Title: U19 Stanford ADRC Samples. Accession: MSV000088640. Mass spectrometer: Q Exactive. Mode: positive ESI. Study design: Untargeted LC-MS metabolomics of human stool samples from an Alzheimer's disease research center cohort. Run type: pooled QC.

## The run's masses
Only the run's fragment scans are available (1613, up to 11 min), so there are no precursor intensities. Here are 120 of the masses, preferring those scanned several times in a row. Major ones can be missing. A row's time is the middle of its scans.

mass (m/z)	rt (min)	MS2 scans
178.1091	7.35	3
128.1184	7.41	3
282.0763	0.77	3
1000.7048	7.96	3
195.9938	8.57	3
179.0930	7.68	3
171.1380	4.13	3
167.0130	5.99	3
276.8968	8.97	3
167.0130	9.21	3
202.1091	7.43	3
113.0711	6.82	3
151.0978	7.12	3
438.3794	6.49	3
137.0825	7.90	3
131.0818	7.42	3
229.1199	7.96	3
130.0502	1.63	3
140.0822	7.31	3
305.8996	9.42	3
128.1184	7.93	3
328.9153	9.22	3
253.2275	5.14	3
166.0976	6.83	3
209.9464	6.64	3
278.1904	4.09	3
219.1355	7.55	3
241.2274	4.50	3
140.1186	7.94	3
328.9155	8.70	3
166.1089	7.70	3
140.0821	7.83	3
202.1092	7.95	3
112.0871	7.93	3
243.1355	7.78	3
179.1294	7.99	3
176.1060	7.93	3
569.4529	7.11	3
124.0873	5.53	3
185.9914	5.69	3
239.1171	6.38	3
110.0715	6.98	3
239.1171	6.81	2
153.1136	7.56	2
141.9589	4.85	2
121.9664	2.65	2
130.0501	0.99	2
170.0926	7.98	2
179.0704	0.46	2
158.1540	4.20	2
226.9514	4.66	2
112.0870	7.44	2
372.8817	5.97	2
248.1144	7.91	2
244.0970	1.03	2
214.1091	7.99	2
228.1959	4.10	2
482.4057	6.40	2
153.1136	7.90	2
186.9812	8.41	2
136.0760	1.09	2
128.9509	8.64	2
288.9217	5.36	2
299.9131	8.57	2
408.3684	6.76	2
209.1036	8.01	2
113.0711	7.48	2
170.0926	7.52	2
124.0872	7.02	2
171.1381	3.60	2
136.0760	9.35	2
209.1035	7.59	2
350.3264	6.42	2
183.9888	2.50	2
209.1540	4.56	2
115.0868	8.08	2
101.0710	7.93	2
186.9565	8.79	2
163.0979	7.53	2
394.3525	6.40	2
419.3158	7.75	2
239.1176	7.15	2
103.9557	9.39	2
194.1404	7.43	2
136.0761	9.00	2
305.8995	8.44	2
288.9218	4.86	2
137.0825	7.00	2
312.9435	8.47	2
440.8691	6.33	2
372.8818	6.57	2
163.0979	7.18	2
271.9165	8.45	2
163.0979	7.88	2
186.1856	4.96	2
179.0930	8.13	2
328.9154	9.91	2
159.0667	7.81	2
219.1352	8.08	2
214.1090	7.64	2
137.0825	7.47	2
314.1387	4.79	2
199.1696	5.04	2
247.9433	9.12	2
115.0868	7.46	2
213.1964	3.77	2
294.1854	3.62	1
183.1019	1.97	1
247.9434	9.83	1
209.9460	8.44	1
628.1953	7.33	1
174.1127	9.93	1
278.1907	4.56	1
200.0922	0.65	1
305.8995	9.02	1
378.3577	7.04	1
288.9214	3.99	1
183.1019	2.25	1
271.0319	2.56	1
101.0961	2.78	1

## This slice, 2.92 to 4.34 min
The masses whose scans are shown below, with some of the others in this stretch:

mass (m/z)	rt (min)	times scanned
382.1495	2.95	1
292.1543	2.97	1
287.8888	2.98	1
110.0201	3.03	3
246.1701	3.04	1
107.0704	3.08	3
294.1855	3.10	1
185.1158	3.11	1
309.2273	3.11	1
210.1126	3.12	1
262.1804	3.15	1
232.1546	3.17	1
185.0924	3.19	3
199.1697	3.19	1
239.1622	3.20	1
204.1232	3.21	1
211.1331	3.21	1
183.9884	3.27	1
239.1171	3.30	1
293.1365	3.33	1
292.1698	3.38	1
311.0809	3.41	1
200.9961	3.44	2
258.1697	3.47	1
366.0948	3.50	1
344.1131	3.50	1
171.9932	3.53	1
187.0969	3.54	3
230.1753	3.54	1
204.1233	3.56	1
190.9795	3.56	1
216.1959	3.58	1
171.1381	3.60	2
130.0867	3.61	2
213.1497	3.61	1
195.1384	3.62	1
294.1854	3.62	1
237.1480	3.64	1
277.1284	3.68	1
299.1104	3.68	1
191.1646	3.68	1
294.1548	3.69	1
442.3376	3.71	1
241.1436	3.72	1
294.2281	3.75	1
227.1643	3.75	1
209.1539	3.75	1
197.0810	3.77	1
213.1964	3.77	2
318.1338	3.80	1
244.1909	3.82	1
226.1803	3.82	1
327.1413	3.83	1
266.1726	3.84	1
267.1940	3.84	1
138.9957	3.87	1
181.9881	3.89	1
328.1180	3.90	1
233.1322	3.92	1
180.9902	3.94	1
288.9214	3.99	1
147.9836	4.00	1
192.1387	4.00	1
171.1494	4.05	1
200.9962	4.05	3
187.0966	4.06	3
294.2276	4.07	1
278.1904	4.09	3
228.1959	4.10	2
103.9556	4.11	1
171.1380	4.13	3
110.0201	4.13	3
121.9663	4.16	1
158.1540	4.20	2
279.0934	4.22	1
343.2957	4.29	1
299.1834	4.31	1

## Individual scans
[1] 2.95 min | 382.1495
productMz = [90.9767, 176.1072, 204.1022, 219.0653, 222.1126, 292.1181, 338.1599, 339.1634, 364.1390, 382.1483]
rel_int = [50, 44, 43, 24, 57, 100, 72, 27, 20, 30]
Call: C18H24NO8+; most likely C18H23NO8 as [M+H]+. No structure assigned. Confidence 0.85.
Fragment ions: 176.1072 C11H14NO+; 204.1022 C12H14NO2+; 219.0653 C12H11O4+; 222.1126 C12H16NO3+; 292.1181 C15H18NO5+ (loss of C3H6O3); 338.1599 C17H24NO6+ (loss of CO2); 364.1390 C18H22NO7+ (loss of H2O); 382.1483 C18H24NO8+ (precursor)

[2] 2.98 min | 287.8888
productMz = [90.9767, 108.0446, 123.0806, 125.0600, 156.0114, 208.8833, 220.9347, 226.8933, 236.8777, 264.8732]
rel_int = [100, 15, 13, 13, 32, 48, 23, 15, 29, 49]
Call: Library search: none. Formula: undetermined.

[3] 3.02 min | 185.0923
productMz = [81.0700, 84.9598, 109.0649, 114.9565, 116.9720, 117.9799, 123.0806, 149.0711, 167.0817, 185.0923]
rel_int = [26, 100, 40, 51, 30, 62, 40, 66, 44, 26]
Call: Tentative composition C8H13N2O3+. The call may need more than this one scan. Some main peaks are unassigned, so the spectrum may be mixed.

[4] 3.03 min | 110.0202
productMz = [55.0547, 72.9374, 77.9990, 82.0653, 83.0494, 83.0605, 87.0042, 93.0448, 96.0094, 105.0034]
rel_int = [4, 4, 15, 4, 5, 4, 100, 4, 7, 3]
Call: Likely inorganic or metal-containing ion. This scan alone may not settle the call. Confidence 0.89.

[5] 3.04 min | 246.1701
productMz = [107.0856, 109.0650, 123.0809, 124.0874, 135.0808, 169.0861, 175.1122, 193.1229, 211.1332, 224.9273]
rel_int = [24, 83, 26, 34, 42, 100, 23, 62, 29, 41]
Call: The ion is C12H24NO4+. Confidence 1.00.
Fragment ions: 107.0856 C8H11+; 109.0650 C7H9O+; 123.0809 C8H11O+; 135.0808 C9H11O+; 169.0861 C9H13O3+; 175.1122 C12H15O+; 193.1229 C12H17O2+ (loss of 2 H2O + NH3); 211.1332 C12H19O3+ (loss of H2O + NH3)

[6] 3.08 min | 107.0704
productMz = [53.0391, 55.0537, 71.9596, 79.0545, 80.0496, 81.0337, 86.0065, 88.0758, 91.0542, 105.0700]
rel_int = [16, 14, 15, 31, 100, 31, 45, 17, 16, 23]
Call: The ion is C4H11O3+. This scan alone may not settle the call. Some main peaks are unassigned, so the spectrum may be mixed.

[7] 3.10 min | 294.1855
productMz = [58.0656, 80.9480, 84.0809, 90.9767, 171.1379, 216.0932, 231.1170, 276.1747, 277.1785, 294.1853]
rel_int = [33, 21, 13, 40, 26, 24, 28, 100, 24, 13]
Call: Tentatively E-10-Hydroxyamitriptyline, CN(C)CCC=C1c2ccccc2CC(O)c2ccccc21 (C20H23NO, [M+H]+). Confidence 0.69. Class: Dibenzocycloheptenes.
Ranked candidates for C20H23NO [M+H]+: E-10-Hydroxyamitriptyline, CN(C)CCC=C1c2ccccc2CC(O)c2ccccc21 (0.69); CN(C)CCCC1(O)c2ccccc2C=Cc2ccccc21 (0.05); none of these (0.26)
Fragment ions: 58.0656 C3H8N+; 84.0809 C5H10N+; 216.0932 C17H12+•; 231.1170 C18H15+; 276.1747 C20H22N+ (loss of H2O); 294.1853 C20H24NO+ (precursor)

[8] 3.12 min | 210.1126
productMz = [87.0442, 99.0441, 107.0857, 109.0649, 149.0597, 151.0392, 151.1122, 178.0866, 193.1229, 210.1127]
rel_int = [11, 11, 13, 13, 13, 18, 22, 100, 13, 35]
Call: C11H16NO3+; most likely C11H15NO3 as [M+H]+. No structure assigned. Confidence 0.84.
Fragment ions: 87.0442 C4H7O2+; 99.0441 C5H7O2+; 107.0857 C8H11+; 109.0649 C7H9O+; 149.0597 C9H9O2+ (loss of C2H7NO); 151.0392 C8H7O3+ (loss of C3H9N); 151.1122 C10H15O+ (loss of CHNO2); 178.0866 C10H12NO2+ (loss of CH4O); 210.1127 C11H16NO3+ (precursor)

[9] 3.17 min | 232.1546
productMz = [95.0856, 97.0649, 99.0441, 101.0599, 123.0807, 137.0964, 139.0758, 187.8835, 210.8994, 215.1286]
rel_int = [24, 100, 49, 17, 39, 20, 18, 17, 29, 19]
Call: The ion is C11H22NO4+. Confidence 1.00.
Fragment ions: 95.0856 C7H11+; 97.0649 C6H9O+; 99.0441 C5H7O2+; 101.0599 C5H9O2+; 123.0807 C8H11O+; 137.0964 C9H13O+; 139.0758 C8H11O2+; 215.1286 C11H19O4+ (loss of NH3)

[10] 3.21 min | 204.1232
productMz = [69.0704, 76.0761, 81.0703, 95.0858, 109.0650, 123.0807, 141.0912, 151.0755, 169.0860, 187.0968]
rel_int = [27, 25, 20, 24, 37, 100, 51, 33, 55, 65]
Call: The ion is C9H18NO4+. Confidence 1.00.
Fragment ions: 69.0704 C5H9+; 81.0703 C6H9+; 95.0858 C7H11+; 109.0650 C7H9O+; 123.0807 C8H11O+; 141.0912 C8H13O2+ (loss of CH5NO2); 151.0755 C9H11O2+ (loss of 2 H2O + NH3); 169.0860 C9H13O3+ (loss of H2O + NH3); 187.0968 C9H15O4+ (loss of NH3)

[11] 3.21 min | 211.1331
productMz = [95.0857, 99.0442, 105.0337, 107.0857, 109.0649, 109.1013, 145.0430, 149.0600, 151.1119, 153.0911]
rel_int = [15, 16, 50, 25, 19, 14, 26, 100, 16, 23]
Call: The ion is C12H19O3+. Confidence 1.00.
Fragment ions: 95.0857 C7H11+; 99.0442 C5H7O2+; 105.0337 C7H5O+; 107.0857 C8H11+; 109.0649 C7H9O+; 109.1013 C8H13+; 149.0600 C9H9O2+; 151.1119 C10H15O+ (loss of C2H4O2); 153.0911 C9H13O2+ (loss of C3H6O)

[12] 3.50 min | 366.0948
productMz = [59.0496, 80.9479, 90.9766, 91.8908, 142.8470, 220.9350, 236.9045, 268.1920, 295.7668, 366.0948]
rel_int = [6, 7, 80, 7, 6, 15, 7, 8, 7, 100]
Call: Tentative composition C18H17NNaO6+. This ion alone may not settle the call.

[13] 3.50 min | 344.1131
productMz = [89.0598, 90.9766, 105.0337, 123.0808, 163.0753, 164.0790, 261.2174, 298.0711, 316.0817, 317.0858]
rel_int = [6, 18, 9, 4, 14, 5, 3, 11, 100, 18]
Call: C18H18NO6+; most likely C18H17NO6 as [M+H]+. No structure assigned. Confidence 0.74.
Fragment ions: 89.0598 C4H9O2+; 105.0337 C7H5O+; 163.0753 C10H11O2+; 298.0711 C16H12NO5+ (loss of C2H6O); 316.0817 C16H14NO6+ (loss of C2H4)

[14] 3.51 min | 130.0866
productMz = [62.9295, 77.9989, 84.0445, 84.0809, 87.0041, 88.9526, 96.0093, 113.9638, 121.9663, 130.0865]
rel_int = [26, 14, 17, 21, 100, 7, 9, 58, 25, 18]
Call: C6H12NO2+; most likely C6H11NO2 as [M+H]+. No structure assigned. Some main peaks are unassigned, so the spectrum may be mixed.

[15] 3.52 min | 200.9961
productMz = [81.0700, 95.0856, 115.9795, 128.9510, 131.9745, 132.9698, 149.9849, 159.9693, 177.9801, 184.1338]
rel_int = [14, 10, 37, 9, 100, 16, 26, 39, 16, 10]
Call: Likely inorganic or metal-containing ion. Confidence 0.80.

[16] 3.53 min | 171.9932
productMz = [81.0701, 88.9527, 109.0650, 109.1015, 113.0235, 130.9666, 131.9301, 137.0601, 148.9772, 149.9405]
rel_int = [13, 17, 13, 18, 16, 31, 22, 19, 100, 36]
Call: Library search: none. Formula: undetermined.

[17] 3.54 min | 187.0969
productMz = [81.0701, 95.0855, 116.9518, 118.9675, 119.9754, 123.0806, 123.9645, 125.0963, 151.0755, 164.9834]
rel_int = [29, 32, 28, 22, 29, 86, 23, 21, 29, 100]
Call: C9H15O4+; most likely C9H14O4 as [M+H]+. No structure assigned.

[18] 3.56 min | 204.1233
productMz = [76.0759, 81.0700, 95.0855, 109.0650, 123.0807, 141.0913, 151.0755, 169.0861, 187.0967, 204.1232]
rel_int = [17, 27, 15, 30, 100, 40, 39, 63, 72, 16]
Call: The ion is C9H18NO4+. Confidence 1.00.
Fragment ions: 81.0700 C6H9+; 95.0855 C7H11+; 109.0650 C7H9O+; 123.0807 C8H11O+; 141.0913 C8H13O2+ (loss of CH5NO2); 151.0755 C9H11O2+ (loss of 2 H2O + NH3); 169.0861 C9H13O3+ (loss of H2O + NH3); 187.0967 C9H15O4+ (loss of NH3); 204.1232 C9H18NO4+ (precursor)

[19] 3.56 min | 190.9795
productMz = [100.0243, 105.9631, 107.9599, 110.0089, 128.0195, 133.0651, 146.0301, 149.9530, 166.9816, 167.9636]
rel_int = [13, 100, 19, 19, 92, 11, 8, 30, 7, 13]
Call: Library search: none. Formula: undetermined.

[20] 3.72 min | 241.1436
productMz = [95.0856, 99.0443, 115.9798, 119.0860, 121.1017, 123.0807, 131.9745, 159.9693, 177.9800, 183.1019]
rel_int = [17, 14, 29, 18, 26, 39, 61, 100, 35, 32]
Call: Tentative composition C13H21O4+. Some main peaks are unassigned, so the spectrum may be mixed.

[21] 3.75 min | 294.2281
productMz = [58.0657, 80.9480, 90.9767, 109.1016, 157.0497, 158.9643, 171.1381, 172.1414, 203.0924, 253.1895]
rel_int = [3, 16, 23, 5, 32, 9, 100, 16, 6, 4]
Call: C14H32NO5+; most likely C14H28O5 as [M+NH4]+. No structure assigned. Some main peaks are unassigned, so the spectrum may be mixed.

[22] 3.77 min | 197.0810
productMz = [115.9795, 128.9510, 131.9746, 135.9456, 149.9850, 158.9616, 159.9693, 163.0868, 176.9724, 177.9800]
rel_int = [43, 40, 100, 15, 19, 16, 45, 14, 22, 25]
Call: Tentative composition C10H13O4+. Some main peaks are unassigned, so the spectrum may be mixed.

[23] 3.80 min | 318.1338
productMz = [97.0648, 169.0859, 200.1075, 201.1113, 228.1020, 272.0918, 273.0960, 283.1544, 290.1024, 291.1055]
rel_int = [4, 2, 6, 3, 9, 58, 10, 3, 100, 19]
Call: C17H20NO5+; most likely C17H19NO5 as [M+H]+. No structure assigned. Confidence 0.86.
Fragment ions: 97.0648 C6H9O+; 200.1075 C13H14NO+; 228.1020 C14H14NO2+ (loss of C3H6O3); 272.0918 C15H14NO4+ (loss of C2H6O); 290.1024 C15H16NO5+ (loss of C2H4)

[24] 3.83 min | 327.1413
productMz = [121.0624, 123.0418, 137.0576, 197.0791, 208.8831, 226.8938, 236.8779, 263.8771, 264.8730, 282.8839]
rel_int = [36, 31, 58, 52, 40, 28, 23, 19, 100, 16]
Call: Tentative composition C14H24NaO7+. The call may need more than this one scan. Some main peaks are unassigned, so the spectrum may be mixed.

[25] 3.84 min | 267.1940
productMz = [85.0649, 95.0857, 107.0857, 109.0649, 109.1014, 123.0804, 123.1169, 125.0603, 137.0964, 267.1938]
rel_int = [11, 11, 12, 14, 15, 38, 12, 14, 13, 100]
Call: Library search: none. Formula: undetermined. By mass alone: 137.0964 C9H13O+, 123.1169 C9H15+, 123.0804 C8H11O+, 109.1014 C8H13+, 109.0649 C7H9O+, 107.0857 C8H11+, 95.0857 C7H11+, 85.0649 C5H9O+.

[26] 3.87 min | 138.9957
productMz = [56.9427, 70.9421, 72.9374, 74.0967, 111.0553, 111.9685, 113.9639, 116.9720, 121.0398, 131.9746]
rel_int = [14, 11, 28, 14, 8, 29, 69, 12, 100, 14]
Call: Likely inorganic or metal-containing ion. Confidence 0.80.

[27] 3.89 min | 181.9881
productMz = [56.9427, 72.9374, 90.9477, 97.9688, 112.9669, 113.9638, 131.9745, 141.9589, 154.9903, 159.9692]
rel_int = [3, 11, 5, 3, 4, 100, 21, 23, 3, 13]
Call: Likely inorganic or metal-containing ion. Confidence 0.80.

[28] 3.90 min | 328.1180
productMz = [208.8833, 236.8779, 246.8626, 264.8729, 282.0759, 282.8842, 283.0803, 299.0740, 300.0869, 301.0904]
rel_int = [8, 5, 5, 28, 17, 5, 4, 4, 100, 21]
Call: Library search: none. Candidate ion formulas, none certain: C18H18NO5+ 0.71. The first would be C18H17NO5 as [M+H]+. Under C18H18NO5+: peaks explained: 300.0869 C16H14NO5+, 282.0759 C16H12NO4+. Precursor loses C2H4 to 300.0869, C2H6O to 282.0759.

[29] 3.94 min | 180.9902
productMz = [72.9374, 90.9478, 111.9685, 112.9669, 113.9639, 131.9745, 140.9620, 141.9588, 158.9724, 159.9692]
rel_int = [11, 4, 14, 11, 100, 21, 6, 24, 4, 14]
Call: Likely inorganic or metal-containing ion. Confidence 0.80.

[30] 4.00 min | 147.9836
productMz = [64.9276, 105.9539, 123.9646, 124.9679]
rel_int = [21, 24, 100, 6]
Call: Likely inorganic or metal-containing ion. Confidence 0.80.

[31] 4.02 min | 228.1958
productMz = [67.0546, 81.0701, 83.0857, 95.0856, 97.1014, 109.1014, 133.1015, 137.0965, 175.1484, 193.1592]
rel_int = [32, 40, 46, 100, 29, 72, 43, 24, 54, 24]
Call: The ion is C13H26NO2+. Confidence 1.00.
Fragment ions: 67.0546 C5H7+; 81.0701 C6H9+; 83.0857 C6H11+; 95.0856 C7H11+; 97.1014 C7H13+; 109.1014 C8H13+; 133.1015 C10H13+; 175.1484 C13H19+ (loss of 2 H2O + NH3); 193.1592 C13H21O+ (loss of H2O + NH3)

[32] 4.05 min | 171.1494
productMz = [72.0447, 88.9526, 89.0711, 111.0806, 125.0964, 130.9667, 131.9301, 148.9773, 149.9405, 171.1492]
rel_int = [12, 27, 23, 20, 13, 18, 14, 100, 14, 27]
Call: Tentative composition C9H19N2O+. Some main peaks are unassigned, so the spectrum may be mixed.

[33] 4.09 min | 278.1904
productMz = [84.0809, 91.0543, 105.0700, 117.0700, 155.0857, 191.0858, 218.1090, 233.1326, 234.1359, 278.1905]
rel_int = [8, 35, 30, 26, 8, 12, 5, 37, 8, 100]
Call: The ion is C20H24N+. Confidence 1.00. Class: Dibenzocycloheptenes.
Fragment ions: 84.0809 C5H10N+; 91.0543 C7H7+; 105.0700 C8H9+; 117.0700 C9H9+; 155.0857 C12H11+; 191.0858 C15H11+ (loss of C5H13N); 218.1090 C17H14+•; 233.1326 C18H17+ (loss of C2H7N); 278.1905 C20H24N+ (precursor)

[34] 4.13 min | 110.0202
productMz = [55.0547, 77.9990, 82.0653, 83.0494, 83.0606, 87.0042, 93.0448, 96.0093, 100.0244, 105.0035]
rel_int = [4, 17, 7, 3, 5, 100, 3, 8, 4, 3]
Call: Likely inorganic or metal-containing ion. This scan alone may not settle the call. Confidence 0.89.

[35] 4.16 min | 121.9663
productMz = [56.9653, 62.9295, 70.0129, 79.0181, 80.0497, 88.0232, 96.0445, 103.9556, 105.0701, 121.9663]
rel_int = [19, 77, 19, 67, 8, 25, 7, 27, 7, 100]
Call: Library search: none. Formula: undetermined. Precursor loses H2O to 103.9556.

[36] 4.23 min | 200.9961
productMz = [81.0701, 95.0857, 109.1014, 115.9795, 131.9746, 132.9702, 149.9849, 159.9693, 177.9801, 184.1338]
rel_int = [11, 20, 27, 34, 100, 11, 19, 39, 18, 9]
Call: Likely inorganic or metal-containing ion. Confidence 0.80.

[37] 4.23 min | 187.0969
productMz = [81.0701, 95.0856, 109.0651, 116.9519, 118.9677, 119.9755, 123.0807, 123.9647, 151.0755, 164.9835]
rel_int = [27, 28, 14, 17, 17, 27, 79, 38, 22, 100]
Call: C9H15O4+; most likely C9H14O4 as [M+H]+. No structure assigned. Some main peaks are unassigned, so the spectrum may be mixed.

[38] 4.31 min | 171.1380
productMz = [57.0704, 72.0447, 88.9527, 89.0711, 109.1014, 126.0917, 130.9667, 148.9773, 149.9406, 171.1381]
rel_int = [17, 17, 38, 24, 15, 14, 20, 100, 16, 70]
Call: C10H19O2+; most likely C10H18O2 as [M+H]+. No structure assigned. Some main peaks are unassigned, so the spectrum may be mixed.

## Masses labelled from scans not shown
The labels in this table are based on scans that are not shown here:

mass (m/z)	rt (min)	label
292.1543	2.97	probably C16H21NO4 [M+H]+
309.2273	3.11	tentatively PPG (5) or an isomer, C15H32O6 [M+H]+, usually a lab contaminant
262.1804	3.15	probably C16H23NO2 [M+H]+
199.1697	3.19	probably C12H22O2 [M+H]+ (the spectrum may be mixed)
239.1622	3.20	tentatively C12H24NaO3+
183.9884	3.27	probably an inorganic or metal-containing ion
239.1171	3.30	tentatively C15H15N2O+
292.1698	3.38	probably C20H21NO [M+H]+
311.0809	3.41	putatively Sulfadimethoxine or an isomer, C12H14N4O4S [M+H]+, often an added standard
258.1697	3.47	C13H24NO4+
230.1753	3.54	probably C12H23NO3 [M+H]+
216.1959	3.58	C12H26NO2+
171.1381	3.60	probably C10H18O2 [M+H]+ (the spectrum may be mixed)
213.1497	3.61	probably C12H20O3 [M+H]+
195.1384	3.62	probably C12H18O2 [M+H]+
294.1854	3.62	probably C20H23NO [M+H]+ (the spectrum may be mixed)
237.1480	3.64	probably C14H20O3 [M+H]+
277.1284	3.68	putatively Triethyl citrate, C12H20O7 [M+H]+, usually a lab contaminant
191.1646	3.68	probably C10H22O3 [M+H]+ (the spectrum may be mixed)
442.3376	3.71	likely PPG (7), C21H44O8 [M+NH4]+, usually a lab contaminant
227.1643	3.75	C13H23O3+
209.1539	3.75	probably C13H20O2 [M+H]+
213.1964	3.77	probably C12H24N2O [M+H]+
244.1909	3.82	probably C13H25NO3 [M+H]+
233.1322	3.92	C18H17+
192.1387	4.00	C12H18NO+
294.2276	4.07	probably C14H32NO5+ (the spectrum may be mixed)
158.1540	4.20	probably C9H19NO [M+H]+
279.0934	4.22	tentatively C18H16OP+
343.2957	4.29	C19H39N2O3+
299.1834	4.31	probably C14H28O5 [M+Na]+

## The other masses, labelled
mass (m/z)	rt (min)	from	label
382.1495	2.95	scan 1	probably C18H23NO8 [M+H]+
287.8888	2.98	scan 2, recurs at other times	unlabelled (perhaps background, or a peak's tail)
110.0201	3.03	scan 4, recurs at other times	probably an inorganic or metal-containing ion (perhaps background, or a peak's tail)
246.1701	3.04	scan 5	C12H24NO4+
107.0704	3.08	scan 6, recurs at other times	probably C4H11O3+ (the spectrum may be mixed) (perhaps background, or a peak's tail)
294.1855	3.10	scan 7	tentatively E-10-Hydroxyamitriptyline, C20H23NO [M+H]+
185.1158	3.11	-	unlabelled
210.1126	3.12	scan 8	probably C11H15NO3 [M+H]+
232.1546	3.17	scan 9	C11H22NO4+
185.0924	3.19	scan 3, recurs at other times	tentatively C8H13N2O3+ (the spectrum may be mixed) (perhaps background, or a peak's tail)
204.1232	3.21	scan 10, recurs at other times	C9H18NO4+ (perhaps background, or a peak's tail)
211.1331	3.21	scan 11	C12H19O3+
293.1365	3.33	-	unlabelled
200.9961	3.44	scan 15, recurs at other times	probably an inorganic or metal-containing ion (perhaps background, or a peak's tail)
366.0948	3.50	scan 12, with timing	probably [M+Na]+ of the molecule that gives 344.1131 (C18H17NO6)
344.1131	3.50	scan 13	probably C18H17NO6 [M+H]+
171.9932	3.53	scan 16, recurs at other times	unlabelled (perhaps background, or a peak's tail)
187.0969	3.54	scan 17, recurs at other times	probably C9H14O4 [M+H]+ (perhaps background, or a peak's tail)
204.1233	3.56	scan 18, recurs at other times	C9H18NO4+ (perhaps background, or a peak's tail)
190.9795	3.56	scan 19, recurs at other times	unlabelled (perhaps background, or a peak's tail)
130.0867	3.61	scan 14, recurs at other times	probably C6H11NO2 [M+H]+ (the spectrum may be mixed) (perhaps background, or a peak's tail)
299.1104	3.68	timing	probably [M+Na]+ of the molecule that gives 277.1284 (putatively Triethyl citrate), usually a lab contaminant
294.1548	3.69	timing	probably [M+NH4]+ of the molecule that gives 277.1284 (putatively Triethyl citrate), usually a lab contaminant
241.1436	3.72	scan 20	tentatively C13H21O4+ (the spectrum may be mixed)
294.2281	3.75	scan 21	probably C14H28O5 [M+NH4]+ (the spectrum may be mixed)
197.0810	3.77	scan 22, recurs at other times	tentatively C10H13O4+ (the spectrum may be mixed) (perhaps background, or a peak's tail)
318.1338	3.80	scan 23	probably C17H19NO5 [M+H]+
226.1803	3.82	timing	probably [M+H-H2O]+ of the molecule that gives 244.1909 (C13H25NO3)
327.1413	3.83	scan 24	tentatively C14H24NaO7+ (the spectrum may be mixed)
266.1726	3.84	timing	probably [M+Na]+ of the molecule that gives 244.1909 (C13H25NO3)
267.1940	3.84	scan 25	unlabelled
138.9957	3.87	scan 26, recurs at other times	probably an inorganic or metal-containing ion (perhaps background, or a peak's tail)
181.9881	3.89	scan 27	probably an inorganic or metal-containing ion
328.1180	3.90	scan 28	unlabelled
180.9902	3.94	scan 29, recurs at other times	probably an inorganic or metal-containing ion (perhaps background, or a peak's tail)
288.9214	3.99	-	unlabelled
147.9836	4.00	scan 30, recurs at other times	probably an inorganic or metal-containing ion (perhaps background, or a peak's tail)
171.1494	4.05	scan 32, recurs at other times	tentatively C9H19N2O+ (the spectrum may be mixed) (perhaps background, or a peak's tail)
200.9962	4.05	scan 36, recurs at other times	probably an inorganic or metal-containing ion (perhaps background, or a peak's tail)
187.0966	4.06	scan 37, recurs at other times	probably C9H14O4 [M+H]+ (the spectrum may be mixed) (perhaps background, or a peak's tail)
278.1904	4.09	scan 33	C20H24N+
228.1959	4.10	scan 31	C13H26NO2+
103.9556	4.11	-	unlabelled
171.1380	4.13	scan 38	probably C10H18O2 [M+H]+ (the spectrum may be mixed)
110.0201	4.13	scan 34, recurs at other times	probably an inorganic or metal-containing ion (perhaps background, or a peak's tail)
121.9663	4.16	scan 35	unlabelled

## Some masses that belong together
- At 3.50 min, 2 masses probably come from one molecule, C18H17NO6: 344.1131 [M+H]+ and 366.0948 [M+Na]+.
- At 3.68 min, 3 masses probably come from one molecule, putatively Triethyl citrate (C12H20O7), usually a lab contaminant: 277.1284 [M+H]+, 299.1104 [M+Na]+ and 294.1548 [M+NH4]+.
- At 3.82 min, 3 masses probably come from one molecule, C13H25NO3: 244.1909 [M+H]+, 266.1726 [M+Na]+ and 226.1803 [M+H-H2O]+.